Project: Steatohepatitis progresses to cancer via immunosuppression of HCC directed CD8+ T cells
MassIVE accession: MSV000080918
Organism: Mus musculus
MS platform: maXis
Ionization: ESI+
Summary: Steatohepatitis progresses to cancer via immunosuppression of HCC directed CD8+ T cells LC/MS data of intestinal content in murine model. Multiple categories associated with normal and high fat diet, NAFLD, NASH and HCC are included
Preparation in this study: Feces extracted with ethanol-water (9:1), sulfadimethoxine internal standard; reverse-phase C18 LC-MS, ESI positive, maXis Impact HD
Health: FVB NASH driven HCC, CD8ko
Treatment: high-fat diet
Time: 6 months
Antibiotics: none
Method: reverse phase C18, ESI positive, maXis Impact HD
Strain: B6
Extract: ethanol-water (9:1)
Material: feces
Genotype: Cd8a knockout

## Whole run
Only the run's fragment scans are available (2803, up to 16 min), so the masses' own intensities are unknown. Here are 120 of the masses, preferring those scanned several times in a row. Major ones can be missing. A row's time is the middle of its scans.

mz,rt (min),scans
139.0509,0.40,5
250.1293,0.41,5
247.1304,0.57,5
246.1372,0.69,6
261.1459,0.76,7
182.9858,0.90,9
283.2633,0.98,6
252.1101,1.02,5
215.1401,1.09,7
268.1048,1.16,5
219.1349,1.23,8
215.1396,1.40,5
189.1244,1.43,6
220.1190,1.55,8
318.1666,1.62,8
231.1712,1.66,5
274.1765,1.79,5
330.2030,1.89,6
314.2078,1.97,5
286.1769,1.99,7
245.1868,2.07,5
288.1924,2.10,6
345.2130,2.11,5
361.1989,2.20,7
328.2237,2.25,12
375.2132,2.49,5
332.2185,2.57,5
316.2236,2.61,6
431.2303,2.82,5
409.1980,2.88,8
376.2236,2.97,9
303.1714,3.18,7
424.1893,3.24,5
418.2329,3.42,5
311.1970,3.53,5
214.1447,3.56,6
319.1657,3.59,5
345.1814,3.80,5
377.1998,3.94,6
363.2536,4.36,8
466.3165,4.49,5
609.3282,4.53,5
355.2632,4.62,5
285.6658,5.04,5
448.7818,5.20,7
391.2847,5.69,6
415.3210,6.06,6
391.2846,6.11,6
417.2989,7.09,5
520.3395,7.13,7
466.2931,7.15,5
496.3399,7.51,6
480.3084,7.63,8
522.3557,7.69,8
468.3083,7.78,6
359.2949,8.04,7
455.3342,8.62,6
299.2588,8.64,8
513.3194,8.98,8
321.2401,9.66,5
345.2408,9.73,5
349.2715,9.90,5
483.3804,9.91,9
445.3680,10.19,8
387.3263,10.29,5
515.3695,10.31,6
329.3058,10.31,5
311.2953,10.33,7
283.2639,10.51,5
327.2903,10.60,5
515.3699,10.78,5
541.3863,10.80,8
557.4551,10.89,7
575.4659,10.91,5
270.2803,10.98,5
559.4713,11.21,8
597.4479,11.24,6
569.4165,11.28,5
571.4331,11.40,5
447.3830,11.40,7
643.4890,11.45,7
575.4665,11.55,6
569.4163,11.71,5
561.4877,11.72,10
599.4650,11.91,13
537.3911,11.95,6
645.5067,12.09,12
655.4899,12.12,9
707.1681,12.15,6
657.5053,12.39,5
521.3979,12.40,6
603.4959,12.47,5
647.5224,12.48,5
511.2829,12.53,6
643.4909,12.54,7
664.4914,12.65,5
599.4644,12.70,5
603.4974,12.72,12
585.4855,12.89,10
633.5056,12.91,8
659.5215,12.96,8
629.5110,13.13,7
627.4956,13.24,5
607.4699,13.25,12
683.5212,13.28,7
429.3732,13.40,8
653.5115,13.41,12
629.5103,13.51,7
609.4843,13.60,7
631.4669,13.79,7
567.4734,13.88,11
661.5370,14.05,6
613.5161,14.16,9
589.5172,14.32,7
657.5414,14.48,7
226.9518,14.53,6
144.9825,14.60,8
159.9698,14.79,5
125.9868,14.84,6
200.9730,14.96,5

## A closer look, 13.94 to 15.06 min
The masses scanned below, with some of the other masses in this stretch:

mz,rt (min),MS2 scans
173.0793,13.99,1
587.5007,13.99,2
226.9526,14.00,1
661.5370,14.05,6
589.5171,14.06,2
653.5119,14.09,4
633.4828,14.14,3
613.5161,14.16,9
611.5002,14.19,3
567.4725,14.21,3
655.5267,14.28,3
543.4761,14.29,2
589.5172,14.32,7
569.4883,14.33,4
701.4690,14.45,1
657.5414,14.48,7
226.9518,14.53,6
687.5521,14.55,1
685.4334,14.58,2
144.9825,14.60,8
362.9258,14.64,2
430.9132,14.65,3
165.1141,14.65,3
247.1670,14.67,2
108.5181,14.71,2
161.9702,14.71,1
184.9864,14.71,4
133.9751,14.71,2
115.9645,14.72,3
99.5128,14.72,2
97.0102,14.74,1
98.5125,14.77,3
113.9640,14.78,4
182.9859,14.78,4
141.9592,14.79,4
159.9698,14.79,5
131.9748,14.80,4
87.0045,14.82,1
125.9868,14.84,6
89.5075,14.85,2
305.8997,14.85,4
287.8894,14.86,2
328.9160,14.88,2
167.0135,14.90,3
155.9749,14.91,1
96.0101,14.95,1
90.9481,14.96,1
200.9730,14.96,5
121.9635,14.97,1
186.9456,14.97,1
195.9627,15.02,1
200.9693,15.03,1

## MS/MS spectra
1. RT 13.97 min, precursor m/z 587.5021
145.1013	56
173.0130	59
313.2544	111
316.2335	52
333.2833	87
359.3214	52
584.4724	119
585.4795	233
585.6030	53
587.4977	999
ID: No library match. Formula: undetermined.

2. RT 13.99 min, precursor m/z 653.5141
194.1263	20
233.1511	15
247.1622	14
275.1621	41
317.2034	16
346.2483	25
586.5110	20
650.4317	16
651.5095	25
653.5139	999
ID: Tentative composition C40H70NaO5+. Another ion of the same compound would help confirm this.

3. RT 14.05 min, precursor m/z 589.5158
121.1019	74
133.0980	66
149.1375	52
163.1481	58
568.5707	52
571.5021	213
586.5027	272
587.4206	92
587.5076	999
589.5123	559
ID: Tentative composition C36H70NaO4+. Another ion of the same compound would help confirm this.

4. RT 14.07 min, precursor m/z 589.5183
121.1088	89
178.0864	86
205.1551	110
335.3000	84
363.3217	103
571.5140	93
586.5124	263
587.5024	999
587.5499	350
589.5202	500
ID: Tentative composition C36H70NaO4+. Another ion of the same compound would help confirm this.

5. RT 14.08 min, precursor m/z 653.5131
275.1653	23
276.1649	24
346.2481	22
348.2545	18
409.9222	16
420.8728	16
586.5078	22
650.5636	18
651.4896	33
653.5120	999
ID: Tentative composition C40H70NaO5+. Another ion of the same compound would help confirm this.

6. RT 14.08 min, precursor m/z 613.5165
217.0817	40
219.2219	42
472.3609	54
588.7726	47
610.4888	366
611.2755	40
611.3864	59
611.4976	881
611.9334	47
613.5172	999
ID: Tentative composition C40H69O4+. This scan alone may not settle the call.

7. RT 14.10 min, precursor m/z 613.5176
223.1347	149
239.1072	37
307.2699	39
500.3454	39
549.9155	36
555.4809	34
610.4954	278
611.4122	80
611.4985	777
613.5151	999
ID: Tentative composition C40H69O4+. This scan alone may not settle the call.

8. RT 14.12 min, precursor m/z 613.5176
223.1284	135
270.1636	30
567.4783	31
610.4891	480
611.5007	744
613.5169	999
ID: Tentative composition C40H69O4+. This scan alone may not settle the call.

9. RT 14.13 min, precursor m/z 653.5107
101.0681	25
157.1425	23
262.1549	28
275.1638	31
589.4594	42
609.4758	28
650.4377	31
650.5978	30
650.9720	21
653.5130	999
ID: Tentative composition C40H70NaO5+. Another ion of the same compound would help confirm this.

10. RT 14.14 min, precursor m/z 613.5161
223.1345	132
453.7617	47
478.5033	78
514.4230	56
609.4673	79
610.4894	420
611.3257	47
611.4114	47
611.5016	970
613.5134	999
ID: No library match. Formula candidates: C35H69N2O6+ 0.16.

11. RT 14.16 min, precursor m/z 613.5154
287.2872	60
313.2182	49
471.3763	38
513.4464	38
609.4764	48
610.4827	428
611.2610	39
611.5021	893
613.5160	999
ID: Tentative composition C40H69O4+. This scan alone may not settle the call.

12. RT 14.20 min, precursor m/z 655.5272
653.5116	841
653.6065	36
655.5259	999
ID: Tentative composition C40H72NaO5+. This scan alone may not settle the call.

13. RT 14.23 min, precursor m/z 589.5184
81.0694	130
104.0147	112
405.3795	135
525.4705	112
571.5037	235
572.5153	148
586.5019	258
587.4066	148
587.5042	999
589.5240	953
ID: Tentative composition C38H69O4+. This scan alone may not settle the call.

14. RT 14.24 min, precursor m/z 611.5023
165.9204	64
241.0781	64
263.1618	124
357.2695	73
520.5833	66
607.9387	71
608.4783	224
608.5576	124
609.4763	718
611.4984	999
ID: Tentative composition C38H68NaO4+. Another ion of the same compound would help confirm this.

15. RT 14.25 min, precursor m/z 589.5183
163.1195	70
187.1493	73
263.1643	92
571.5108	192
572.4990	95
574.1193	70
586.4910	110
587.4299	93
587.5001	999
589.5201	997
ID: Ion formula C36H70NaO4+; adduct and structure open. Another ion of the same compound would help confirm this.

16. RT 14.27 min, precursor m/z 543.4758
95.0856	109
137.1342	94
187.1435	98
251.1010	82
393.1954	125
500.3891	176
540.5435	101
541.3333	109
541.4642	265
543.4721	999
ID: Tentative composition C34H64NaO3+. Another ion of the same compound would help confirm this.

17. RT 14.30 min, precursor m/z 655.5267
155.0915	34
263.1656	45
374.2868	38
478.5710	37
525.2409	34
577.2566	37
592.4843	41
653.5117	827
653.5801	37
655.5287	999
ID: Tentative composition C40H72NaO5+. This scan alone may not settle the call.

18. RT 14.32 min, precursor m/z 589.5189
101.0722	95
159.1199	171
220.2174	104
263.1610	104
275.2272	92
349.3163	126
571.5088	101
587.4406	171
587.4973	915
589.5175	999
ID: Tentative composition C38H69O4+. This scan alone may not settle the call.

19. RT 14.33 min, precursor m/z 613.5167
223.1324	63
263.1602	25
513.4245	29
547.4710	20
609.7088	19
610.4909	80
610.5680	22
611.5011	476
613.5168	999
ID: Tentative composition C40H69O4+. This scan alone may not settle the call.

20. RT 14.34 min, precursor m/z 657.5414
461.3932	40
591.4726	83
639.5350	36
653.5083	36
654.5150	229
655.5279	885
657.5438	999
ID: Reads as inorganic or metal-containing ion. Confidence 0.80.

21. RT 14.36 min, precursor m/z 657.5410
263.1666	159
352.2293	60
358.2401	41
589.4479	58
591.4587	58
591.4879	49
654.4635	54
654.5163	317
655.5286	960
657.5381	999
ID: Tentative composition C46H73S+. This scan alone may not settle the call.

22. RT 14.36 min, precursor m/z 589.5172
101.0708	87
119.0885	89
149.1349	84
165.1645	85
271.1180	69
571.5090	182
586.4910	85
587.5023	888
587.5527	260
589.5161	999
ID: Tentative composition C38H69O4+. This scan alone may not settle the call.

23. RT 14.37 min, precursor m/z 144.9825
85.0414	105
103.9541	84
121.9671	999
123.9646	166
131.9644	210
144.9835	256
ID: Reads as inorganic or metal-containing ion. Confidence 0.80.

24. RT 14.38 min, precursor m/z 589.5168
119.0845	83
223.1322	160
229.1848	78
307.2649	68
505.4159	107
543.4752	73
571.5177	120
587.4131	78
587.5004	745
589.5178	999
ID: Tentative composition C38H69O4+. This scan alone may not settle the call.

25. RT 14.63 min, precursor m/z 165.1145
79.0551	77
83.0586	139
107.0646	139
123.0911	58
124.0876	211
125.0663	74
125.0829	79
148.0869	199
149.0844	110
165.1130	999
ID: Ion formula C8H13N4+; adduct and structure open. Confidence 1.00.
Peaks: 79.0551 = C6H7+ (loss of C2H6N4); 123.0911 = C7H11N2+ (loss of CH2N2); 124.0876 = C6H10N3+ (loss of C2H3N); 125.0829 = C5H9N4+ (loss of C3H4); 148.0869 = C8H10N3+ (loss of NH3); 149.0844 = C7H9N4+ (loss of CH4); 165.1130 = C8H13N4+ (precursor)

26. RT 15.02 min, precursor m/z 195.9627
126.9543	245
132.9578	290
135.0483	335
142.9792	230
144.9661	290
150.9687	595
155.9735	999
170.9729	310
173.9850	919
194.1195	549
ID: Reads as inorganic or metal-containing ion. This scan alone may not settle the call. Confidence 0.77.

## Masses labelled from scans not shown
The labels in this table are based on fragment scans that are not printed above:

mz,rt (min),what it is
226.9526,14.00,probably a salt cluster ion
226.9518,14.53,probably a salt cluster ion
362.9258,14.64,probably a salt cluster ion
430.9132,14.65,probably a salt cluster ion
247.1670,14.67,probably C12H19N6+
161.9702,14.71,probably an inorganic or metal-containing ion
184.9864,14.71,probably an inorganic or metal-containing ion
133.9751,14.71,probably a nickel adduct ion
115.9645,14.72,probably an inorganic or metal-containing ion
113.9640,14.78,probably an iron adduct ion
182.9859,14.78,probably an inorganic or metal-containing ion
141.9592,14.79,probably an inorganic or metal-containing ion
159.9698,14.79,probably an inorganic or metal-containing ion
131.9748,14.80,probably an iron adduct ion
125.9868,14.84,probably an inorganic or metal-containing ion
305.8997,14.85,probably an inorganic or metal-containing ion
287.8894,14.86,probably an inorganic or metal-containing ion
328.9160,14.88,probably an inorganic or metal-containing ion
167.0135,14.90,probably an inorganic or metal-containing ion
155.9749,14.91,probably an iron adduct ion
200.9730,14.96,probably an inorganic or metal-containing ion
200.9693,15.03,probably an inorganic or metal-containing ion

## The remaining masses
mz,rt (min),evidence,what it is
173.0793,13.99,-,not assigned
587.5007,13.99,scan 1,not assigned
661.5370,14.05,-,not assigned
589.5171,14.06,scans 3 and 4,tentatively C36H70NaO4+
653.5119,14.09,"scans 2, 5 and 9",tentatively C40H70NaO5+
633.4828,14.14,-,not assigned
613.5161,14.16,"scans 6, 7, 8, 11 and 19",tentatively C40H69O4+
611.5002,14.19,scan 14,tentatively C38H68NaO4+
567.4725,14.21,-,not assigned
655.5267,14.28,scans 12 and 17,tentatively C40H72NaO5+
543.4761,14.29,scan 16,tentatively C34H64NaO3+
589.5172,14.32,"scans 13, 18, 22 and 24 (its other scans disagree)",tentatively C38H69O4+
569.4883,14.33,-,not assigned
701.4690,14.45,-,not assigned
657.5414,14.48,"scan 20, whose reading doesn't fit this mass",not assigned
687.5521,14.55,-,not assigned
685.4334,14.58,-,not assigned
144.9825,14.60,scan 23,probably an inorganic or metal-containing ion
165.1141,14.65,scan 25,C8H13N4+
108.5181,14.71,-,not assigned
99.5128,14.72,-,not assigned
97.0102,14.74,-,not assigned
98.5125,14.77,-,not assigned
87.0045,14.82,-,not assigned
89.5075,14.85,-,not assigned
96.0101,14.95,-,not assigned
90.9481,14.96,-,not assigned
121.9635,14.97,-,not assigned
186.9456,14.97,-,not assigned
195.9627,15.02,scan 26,probably an inorganic or metal-containing ion